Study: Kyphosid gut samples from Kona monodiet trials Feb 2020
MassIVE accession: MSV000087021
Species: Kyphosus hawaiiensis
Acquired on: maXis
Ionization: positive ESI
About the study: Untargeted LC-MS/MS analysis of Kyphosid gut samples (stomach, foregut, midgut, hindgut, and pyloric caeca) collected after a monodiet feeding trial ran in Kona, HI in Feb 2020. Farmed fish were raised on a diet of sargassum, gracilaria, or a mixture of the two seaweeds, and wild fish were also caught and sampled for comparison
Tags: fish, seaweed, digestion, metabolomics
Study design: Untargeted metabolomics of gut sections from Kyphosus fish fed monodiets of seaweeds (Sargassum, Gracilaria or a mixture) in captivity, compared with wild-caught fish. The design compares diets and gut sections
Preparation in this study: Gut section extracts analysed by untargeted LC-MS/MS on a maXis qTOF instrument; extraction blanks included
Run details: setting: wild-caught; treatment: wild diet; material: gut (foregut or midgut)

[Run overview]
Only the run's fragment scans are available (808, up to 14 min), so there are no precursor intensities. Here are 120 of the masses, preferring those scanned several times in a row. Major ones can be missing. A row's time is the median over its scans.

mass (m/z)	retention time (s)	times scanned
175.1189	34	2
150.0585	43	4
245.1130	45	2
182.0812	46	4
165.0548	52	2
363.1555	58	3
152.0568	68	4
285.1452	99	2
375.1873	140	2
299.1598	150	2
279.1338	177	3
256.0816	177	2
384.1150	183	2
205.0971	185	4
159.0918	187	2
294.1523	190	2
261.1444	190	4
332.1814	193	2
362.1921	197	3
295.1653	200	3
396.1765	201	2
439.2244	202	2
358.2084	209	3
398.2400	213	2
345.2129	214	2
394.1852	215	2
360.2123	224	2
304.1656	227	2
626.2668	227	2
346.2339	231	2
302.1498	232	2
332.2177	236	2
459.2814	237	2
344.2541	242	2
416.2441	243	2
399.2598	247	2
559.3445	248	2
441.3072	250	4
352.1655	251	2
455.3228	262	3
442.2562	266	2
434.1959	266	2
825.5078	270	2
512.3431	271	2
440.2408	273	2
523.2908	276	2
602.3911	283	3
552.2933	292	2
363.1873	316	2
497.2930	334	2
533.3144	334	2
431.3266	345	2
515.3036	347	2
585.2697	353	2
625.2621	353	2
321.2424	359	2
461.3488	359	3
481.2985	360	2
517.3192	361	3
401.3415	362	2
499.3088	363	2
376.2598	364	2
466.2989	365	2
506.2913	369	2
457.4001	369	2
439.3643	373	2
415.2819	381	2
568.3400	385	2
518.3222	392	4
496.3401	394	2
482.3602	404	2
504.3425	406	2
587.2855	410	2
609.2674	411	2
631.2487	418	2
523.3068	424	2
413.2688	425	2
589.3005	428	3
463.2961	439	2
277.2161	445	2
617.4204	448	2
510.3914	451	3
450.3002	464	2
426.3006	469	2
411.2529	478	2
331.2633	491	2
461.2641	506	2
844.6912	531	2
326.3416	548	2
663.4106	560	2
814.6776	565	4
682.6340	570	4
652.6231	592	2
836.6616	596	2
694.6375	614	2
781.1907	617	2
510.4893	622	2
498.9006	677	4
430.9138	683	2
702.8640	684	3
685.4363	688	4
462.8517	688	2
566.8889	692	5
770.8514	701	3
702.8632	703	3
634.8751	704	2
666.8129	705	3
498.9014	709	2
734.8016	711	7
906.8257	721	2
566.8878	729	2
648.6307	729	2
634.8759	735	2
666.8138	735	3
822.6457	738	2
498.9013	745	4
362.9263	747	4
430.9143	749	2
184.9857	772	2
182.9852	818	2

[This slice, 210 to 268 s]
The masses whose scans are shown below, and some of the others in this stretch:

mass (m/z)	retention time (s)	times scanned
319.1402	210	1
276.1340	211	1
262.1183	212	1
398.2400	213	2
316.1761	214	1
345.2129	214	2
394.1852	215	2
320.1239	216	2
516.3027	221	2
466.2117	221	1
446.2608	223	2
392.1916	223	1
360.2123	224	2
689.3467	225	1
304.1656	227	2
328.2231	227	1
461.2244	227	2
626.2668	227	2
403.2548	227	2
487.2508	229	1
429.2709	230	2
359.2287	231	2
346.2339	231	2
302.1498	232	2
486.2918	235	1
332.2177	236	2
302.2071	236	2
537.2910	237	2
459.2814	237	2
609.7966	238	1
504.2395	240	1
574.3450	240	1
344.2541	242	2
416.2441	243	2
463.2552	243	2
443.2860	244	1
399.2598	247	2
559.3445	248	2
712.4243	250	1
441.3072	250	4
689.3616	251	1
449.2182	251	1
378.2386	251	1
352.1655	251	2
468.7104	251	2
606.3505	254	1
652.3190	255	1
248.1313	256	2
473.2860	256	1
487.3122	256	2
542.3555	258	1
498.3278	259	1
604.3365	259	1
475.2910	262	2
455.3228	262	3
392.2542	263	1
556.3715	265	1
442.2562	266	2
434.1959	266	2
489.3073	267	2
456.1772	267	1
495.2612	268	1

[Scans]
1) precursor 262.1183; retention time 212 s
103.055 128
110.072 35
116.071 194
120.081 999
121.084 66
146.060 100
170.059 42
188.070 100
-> C13H16N3O3+; most likely C13H15N3O3 as [M+H]+. No structure assigned. Confidence 0.94. Class: Carboxylic acids and derivatives.
Chance of each structure for C13H15N3O3 [M+H]+: Glycyl-tryptophan, NCC(=O)NC(Cc1c[nH]c2ccccc12)C(=O)O 36%; other 64%
Peak assignments: 103.055 = C8H7+; 116.071 = C5H10NO2+; 120.081 = C8H10N+; 146.060 = C9H8NO+

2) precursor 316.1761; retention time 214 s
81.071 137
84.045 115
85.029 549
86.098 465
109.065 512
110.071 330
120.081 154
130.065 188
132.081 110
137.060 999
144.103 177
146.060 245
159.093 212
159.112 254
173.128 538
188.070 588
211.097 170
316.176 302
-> Lipid: CAR 8:2;O2 (C15H25NO6, [M+H]+). The places of the oxygens and of any double bond are not determined.
Peak assignments: 84.045 = C4H6NO+; 85.029 = C4H5O2+; 109.065 = C7H9O+; 120.081 = C8H10N+; 130.065 = C9H8N+; 132.081 = C9H10N+; 137.060 = C8H9O2+; 144.103 = C7H14NO2+; 146.060 = C9H8NO+; 211.097 = C11H15O4+; 316.176 = C15H26NO6+ (precursor)

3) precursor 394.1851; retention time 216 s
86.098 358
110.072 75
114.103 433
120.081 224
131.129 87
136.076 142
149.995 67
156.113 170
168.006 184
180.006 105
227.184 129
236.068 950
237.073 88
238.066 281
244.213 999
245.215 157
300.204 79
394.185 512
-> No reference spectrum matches. Formula: undetermined. Low-mass fragments fit 136.076 C8H10NO+, 120.081 C8H10N+, 114.103 C5H12N3+.

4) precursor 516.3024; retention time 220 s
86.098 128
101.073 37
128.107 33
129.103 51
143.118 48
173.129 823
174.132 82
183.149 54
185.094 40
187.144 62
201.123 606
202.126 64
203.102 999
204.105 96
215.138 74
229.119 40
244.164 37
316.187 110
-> C23H42N5O8+; most likely C23H41N5O8 as [M+H]+. No structure assigned. Confidence 0.95. Class: Polypeptides.
Peak assignments: 129.103 = C6H13N2O+; 143.118 = C7H15N2O+; 173.129 = C8H17N2O2+; 183.149 = C10H19N2O+; 187.144 = C9H19N2O2+; 201.123 = C9H17N2O3+; 203.102 = C8H15N2O4+; 229.119 = C10H17N2O4+; 316.187 = C14H26N3O5+

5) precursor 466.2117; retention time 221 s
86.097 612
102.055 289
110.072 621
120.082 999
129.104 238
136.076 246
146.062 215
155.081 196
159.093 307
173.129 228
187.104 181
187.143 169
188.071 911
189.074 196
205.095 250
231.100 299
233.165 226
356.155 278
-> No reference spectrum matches. Formula: undetermined. Low-mass fragments fit 173.129 C8H17N2O2+, 136.076 C8H10NO+, 110.072 C5H8N3+, 102.055 C4H8NO2+.

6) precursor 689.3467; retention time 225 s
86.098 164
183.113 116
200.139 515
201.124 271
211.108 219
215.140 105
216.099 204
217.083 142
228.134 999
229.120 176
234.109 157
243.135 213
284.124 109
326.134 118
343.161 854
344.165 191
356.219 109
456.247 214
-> C28H49N8O12+; most likely C28H48N8O12 as [M+H]+. No structure assigned. Confidence 0.86.
Peak assignments: 183.113 = C9H15N2O2+; 200.139 = C9H18N3O2+; 201.124 = C9H17N2O3+; 211.108 = C10H15N2O3+; 215.140 = C10H19N2O3+; 229.120 = C11H13N6+; 234.109 = C8H16N3O5+; 243.135 = C11H19N2O4+; 356.219 = C17H30N3O5+; 456.247 = C20H34N5O7+

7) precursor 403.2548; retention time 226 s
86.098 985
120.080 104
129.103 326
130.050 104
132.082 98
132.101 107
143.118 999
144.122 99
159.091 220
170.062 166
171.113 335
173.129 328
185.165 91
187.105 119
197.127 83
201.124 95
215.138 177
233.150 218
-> C18H35N4O6+; most likely C18H34N4O6 as [M+H]+. No structure assigned. Confidence 0.94.
Peak assignments: 120.080 = C8H10N+; 129.103 = C6H13N2O+; 130.050 = C5H8NO3+; 132.082 = C9H10N+; 132.101 = C6H14NO2+; 143.118 = C7H15N2O+; 171.113 = C8H15N2O2+; 173.129 = C8H17N2O2+; 185.165 = C10H21N2O+; 201.124 = C9H17N2O3+; 233.150 = C10H21N2O4+

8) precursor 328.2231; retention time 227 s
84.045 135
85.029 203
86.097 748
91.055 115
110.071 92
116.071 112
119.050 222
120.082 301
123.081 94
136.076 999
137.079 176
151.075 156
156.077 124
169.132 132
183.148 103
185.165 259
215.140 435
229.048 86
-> C16H30N3O4+; most likely C16H29N3O4 as [M+H]+. No structure assigned. Confidence 0.93.
Peak assignments: 84.045 = C4H6NO+; 85.029 = C4H5O2+; 86.097 = C5H12N+; 91.055 = C7H7+; 110.071 = C5H8N3+; 116.071 = C5H10NO2+; 119.050 = C8H7O+; 120.082 = C8H10N+; 123.081 = C8H11O+; 136.076 = C8H10NO+; 151.075 = C9H11O2+; 156.077 = C6H10N3O2+; 185.165 = C10H21N2O+; 215.140 = C10H19N2O3+

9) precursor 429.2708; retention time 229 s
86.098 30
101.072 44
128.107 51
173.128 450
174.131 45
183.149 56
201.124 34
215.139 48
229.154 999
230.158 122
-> C20H37N4O6+; most likely C20H36N4O6 as [M+H]+. No structure assigned. Confidence 0.99.
Chance of each structure for C20H36N4O6 [M+H]+: CCC(C)C(NC(=O)C1CCCN1C(=O)C(NC(=O)C(N)C(C)O)C(C)C)C(=O)O (in silico) 7%; CC(C)CC(NC(=O)C1CCCN1C(=O)C(NC(=O)C(N)C(C)O)C(C)C)C(=O)O (in silico) 6%; other 87%
Peak assignments: 128.107 = C7H14NO+; 173.128 = C8H17N2O2+; 183.149 = C10H19N2O+; 215.139 = C10H19N2O3+; 229.154 = C11H21N2O3+

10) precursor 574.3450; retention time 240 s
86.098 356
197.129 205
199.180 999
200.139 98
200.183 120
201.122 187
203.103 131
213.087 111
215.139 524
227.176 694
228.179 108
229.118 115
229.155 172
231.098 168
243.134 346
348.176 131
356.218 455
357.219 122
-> C26H48N5O9+; most likely C26H47N5O9 as [M+H]+. No structure assigned. Confidence 0.98.
Peak assignments: 86.098 = C5H12N+; 197.129 = C10H17N2O2+; 199.180 = C11H23N2O+; 200.139 = C9H18N3O2+; 203.103 = C8H15N2O4+; 213.087 = C9H13N2O4+; 215.139 = C10H19N2O3+; 227.176 = C12H23N2O2+; 229.118 = C10H17N2O4+; 229.155 = C11H21N2O3+; 231.098 = C9H15N2O5+; 243.134 = C11H19N2O4+; 356.218 = C17H30N3O5+

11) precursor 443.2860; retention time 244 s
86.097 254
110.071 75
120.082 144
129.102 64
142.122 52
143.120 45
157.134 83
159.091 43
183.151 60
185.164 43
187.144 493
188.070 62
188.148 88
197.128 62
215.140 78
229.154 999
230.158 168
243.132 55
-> C21H39N4O6+; most likely C21H38N4O6 as [M+H]+. No structure assigned. Confidence 0.95.
Peak assignments: 86.097 = C5H12N+; 110.071 = C5H8N3+; 129.102 = C6H13N2O+; 142.122 = C8H16NO+; 157.134 = C8H17N2O+; 159.091 = C10H11N2+; 185.164 = C10H21N2O+; 187.144 = C9H19N2O2+; 215.140 = C10H19N2O3+; 229.154 = C11H21N2O3+

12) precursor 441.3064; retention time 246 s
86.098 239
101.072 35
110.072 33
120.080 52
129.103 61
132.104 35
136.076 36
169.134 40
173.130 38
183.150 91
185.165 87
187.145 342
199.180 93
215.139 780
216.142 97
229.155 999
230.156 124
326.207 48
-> C22H41N4O5+; most likely C22H40N4O5 as [M+H]+. No structure assigned. Confidence 0.97.
Peak assignments: 120.080 = C8H10N+; 129.103 = C6H13N2O+; 183.150 = C10H19N2O+; 185.165 = C10H21N2O+; 187.145 = C9H19N2O2+; 215.139 = C10H19N2O3+; 229.155 = C11H21N2O3+

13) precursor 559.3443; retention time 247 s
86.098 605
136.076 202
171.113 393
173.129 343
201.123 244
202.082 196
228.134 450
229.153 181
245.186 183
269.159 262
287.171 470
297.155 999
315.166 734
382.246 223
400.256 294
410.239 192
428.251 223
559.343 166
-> C25H47N6O8+; most likely C25H46N6O8 as [M+H]+. No structure assigned. Confidence 0.96.
Peak assignments: 136.076 = C8H10NO+; 171.113 = C8H15N2O2+; 173.129 = C8H17N2O2+; 201.123 = C9H17N2O3+; 202.082 = C7H12N3O4+; 228.134 = C10H18N3O3+; 245.186 = C12H25N2O3+; 269.159 = C11H25O7+; 287.171 = C12H23N4O4+; 297.155 = C12H25O8+; 315.166 = C13H23N4O5+; 400.256 = C18H34N5O5+; 410.239 = C19H32N5O5+; 428.251 = C19H34N5O6+; 559.343 = C25H47N6O8+ (precursor)

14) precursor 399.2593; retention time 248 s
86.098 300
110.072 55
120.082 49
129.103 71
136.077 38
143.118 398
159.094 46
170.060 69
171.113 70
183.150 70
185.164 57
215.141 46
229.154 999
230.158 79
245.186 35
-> C19H35N4O5+; most likely C19H34N4O5 as [M+H]+. No structure assigned. Confidence 0.96.
Peak assignments: 110.072 = C5H8N3+; 129.103 = C6H13N2O+; 143.118 = C7H15N2O+; 170.060 = C11H8NO+; 171.113 = C8H15N2O2+; 183.150 = C10H19N2O+; 185.164 = C10H21N2O+; 229.154 = C11H21N2O3+

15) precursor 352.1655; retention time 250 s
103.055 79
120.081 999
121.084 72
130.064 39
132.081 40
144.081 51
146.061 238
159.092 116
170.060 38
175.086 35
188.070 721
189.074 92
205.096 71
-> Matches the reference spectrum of H-phe-trp-oh. Formula C20H21N3O3, ion [M+H]+, structure NC(Cc1ccccc1)C(=O)NC(Cc1c[nH]c2ccccc12)C(=O)O. (Organic acids and derivatives > Carboxylic acids and derivatives).
Peak assignments: 103.055 = C8H7+; 120.081 = C8H10N+ phenylalanine immonium; 146.061 = C9H8NO+; 159.092 = C10H11N2+ tryptophan immonium; 188.070 = C11H10NO2+ from *C(Cc1c[nH]c2ccccc12)C(=O)O

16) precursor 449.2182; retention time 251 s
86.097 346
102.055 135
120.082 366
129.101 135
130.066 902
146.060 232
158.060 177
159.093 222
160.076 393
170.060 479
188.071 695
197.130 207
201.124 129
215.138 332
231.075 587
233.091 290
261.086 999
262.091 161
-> Best ion formula, uncertain: C25H29N4O4+. Confidence 0.58.
Chance of each structure for C25H28N4O4 [M+H]+: C[N+](C)(C)C(Cc1c[nH]c2c(O)cccc12)C(=O)NC(Cc1c[nH]c2ccccc12)C(=O)[O-] 16%; C[N+](C)(C)C(Cc1c[nH]c2c(O)cccc12)C(=O)NC(Cc1cc2ccccc2[nH]1)C(=O)[O-] 6%; other 78%
Peak assignments: 86.097 = C5H12N+; 102.055 = C4H8NO2+; 120.082 = C8H10N+; 130.066 = C9H8N+; 146.060 = C9H8NO+; 158.060 = C10H8NO+; 159.093 = C10H11N2+; 160.076 = C10H10NO+; 188.071 = C11H10NO2+; 197.130 = C10H17N2O2+; 201.124 = C9H17N2O3+

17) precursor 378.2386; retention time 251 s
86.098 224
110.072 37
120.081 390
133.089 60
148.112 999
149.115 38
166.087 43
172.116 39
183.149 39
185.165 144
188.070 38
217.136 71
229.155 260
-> C20H32N3O4+; most likely C20H31N3O4 as [M+H]+. No structure assigned. Confidence 0.87. Class: Polypeptides. A better scan would help confirm this.
Chance of each structure for C20H31N3O4 [M+H]+: Val-Leu-Phe, CC(C)CC(NC(=O)C(N)C(C)C)C(=O)NC(Cc1ccccc1)C(=O)O 15%; Val-Ile-Phe, CCC(C)C(NC(=O)C(N)C(C)C)C(=O)NC(Cc1ccccc1)C(=O)O 6%; other 79%
Peak assignments: 120.081 = C8H10N+; 148.112 = C10H14N+; 166.087 = C9H12NO2+; 185.165 = C10H21N2O+; 229.155 = C11H21N2O3+

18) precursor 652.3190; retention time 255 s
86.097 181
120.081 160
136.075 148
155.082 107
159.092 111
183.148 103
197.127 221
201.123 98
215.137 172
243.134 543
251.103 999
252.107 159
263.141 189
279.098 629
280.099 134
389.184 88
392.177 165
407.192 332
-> C30H46N5O11+; most likely C30H45N5O11 as [M+H]+. No structure assigned. Confidence 0.76.
Chance of each structure for C30H45N5O11 [M+H]+: CCC(C)C(NC(=O)C(Cc1ccc(O)cc1)NC(=O)C(CC(=O)O)NC(=O)C(NC(=O)C(N)CCC(=O)O)C(C)CC)C(=O)O (in silico) 6%; CC(C)CC(NC(=O)C(NC(=O)C(N)CCC(=O)O)C(C)C)C(=O)NC(Cc1ccccc1)C(O)C(=O)NC(CC(=O)O)C(=O)O 5%; CCC(C)C(N)C(=O)NC(CC(=O)O)C(=O)NC(Cc1ccc(O)cc1)C(=O)NC(CCC(=O)O)C(=O)NC(CC(C)C)C(=O)O (in silico) 3%; other 86%
Peak assignments: 86.097 = C5H12N+; 120.081 = C8H10N+; 136.075 = C8H10NO+; 155.082 = C7H11N2O2+; 159.092 = C10H11N2+; 197.127 = C8H15N5O+•; 201.123 = C9H17N2O3+; 251.103 = C12H15N2O4+; 279.098 = C13H15N2O5+; 389.184 = C19H25N4O5+; 392.177 = C14H26N5O8+

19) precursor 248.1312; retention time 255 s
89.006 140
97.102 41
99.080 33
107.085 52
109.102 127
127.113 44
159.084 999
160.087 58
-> Composition C11H22NO3S+; not identified further. Confidence 0.97. Class: Carboxylic acids and derivatives.
Peak assignments: 89.006 = C3H5OS+; 97.102 = C7H13+; 107.085 = C8H11+; 109.102 = C8H13+; 127.113 = C8H15O+; 159.084 = C8H15OS+ (C3H7NO2 lost)

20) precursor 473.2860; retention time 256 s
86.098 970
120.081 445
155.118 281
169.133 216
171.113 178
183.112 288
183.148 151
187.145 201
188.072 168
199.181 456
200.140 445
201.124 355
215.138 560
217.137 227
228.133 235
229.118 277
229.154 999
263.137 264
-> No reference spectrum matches. Formula: undetermined. Low-mass fragments fit 171.113 C8H15N2O2+, 120.081 C8H10N+.

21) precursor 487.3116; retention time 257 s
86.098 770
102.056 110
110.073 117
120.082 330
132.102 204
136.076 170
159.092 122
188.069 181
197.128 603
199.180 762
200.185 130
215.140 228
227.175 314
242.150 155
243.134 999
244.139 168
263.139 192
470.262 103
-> C23H43N4O7+; most likely C23H42N4O7 as [M+H]+. No structure assigned. Confidence 0.93.
Peak assignments: 86.098 = C5H12N+; 120.082 = C8H10N+; 132.102 = C6H14NO2+; 136.076 = C8H10NO+; 159.092 = C10H11N2+; 199.180 = C11H23N2O+; 215.140 = C10H19N2O3+; 227.175 = C12H23N2O2+; 242.150 = C11H20N3O3+; 243.134 = C11H19N2O4+; 263.139 = C14H19N2O3+

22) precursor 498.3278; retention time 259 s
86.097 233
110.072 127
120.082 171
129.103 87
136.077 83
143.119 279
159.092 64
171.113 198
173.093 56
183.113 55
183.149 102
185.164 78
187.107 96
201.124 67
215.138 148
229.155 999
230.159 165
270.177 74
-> C24H44N5O6+; most likely C24H43N5O6 as [M+H]+. No structure assigned. A better scan would help confirm this. Confidence 0.83.
Peak assignments: 86.097 = C5H12N+; 110.072 = C5H8N3+; 120.082 = C8H10N+; 129.103 = C6H13N2O+; 159.092 = C10H11N2+; 171.113 = C8H15N2O2+; 173.093 = C7H13N2O3+; 183.113 = C9H15N2O2+; 183.149 = C10H19N2O+; 187.107 = C8H15N2O3+; 201.124 = C9H17N2O3+; 229.155 = C11H21N2O3+; 270.177 = C8H24N5O5+

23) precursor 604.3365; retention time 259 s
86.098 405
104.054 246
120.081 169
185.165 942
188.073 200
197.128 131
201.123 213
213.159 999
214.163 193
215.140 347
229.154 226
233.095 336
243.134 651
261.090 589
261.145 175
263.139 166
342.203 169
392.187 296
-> C27H50N5O8S+; most likely C27H49N5O8S as [M+H]+. No structure assigned. Confidence 0.82.
Peak assignments: 104.054 = C4H10NS+; 120.081 = C8H10N+; 185.165 = C10H21N2O+; 197.128 = C8H15N5O+•; 213.159 = C11H21N2O2+; 215.140 = C10H19N2O3+; 243.134 = C11H19N2O4+; 261.145 = C11H21N2O5+; 263.139 = C14H19N2O3+; 342.203 = C16H28N3O5+

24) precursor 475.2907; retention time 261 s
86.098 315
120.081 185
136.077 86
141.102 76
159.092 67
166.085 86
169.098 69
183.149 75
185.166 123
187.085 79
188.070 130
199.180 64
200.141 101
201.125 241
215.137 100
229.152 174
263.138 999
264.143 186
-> C25H39N4O5+; most likely C25H38N4O5 as [M+H]+. No structure assigned.

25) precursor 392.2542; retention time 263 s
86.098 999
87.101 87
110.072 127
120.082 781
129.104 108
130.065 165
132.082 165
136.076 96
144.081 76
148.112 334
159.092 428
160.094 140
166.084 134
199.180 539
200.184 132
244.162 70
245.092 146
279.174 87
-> C21H34N3O4+; most likely C21H33N3O4 as [M+H]+. No structure assigned.

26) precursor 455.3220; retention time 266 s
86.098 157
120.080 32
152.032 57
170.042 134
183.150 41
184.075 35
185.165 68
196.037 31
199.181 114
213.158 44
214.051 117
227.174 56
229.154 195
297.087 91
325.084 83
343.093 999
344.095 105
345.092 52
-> Composition C23H43N4O5+; not identified further. A better scan would help confirm this. Much of the strong signal is not assigned to this ion.

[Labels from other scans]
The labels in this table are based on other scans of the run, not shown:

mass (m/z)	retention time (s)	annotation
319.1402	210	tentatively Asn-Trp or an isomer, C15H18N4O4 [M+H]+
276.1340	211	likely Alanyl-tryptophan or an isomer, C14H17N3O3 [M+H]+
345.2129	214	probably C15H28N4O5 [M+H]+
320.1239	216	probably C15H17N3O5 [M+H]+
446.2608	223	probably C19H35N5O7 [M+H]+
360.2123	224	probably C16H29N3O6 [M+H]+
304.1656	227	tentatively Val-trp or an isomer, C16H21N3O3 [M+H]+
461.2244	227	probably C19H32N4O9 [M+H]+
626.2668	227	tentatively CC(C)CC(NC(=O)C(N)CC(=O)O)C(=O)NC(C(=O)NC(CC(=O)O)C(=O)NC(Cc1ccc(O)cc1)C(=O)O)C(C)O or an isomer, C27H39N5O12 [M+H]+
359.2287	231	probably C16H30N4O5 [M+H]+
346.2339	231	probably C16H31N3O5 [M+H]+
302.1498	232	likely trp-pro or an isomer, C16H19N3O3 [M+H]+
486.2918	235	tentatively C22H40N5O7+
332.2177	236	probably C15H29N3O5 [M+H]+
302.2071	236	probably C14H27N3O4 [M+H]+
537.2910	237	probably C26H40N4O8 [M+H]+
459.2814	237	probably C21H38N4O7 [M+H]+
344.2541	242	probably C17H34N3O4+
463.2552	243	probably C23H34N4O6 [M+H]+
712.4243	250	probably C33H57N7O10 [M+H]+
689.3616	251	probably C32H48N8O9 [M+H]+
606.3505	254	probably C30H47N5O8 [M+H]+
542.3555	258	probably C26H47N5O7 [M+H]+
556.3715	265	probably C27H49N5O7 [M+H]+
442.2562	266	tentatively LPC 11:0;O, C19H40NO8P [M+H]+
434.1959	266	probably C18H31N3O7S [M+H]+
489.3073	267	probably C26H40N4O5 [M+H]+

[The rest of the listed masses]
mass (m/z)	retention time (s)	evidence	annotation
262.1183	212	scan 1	probably C13H15N3O3 [M+H]+
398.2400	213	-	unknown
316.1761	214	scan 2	CAR 8:2;O2, C15H25NO6 [M+H]+
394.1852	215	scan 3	unknown
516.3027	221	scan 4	probably C23H41N5O8 [M+H]+
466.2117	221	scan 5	unknown
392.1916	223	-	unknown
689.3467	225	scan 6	probably C28H48N8O12 [M+H]+
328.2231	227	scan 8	probably C16H29N3O4 [M+H]+
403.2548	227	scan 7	probably C18H34N4O6 [M+H]+
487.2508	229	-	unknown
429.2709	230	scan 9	probably C20H36N4O6 [M+H]+
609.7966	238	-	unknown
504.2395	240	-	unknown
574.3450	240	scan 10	probably C26H47N5O9 [M+H]+
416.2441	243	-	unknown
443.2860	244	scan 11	probably C21H38N4O6 [M+H]+
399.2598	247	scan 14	probably C19H34N4O5 [M+H]+
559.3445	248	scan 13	probably C25H46N6O8 [M+H]+
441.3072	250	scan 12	probably C22H40N4O5 [M+H]+
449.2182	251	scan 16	tentatively C25H29N4O4+
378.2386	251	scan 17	probably C20H31N3O4 [M+H]+
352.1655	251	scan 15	putatively H-phe-trp-oh, C20H21N3O3 [M+H]+
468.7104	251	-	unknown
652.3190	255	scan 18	probably C30H45N5O11 [M+H]+
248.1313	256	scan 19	C11H22NO3S+
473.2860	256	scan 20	unknown
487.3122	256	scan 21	probably C23H42N4O7 [M+H]+
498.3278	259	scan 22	probably C24H43N5O6 [M+H]+
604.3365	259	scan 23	probably C27H49N5O8S [M+H]+
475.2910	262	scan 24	probably C25H38N4O5 [M+H]+
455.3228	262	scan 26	probably C23H43N4O5+ (the spectrum may be mixed)
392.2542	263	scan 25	probably C21H33N3O4 [M+H]+
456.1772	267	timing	probably [M+Na]+ of the molecule that gives 434.1959 (C18H31N3O7S)
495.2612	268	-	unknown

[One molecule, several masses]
- At 266 s, 2 masses probably come from one molecule, C18H31N3O7S: 434.1959 [M+H]+ and 456.1772 [M+Na]+.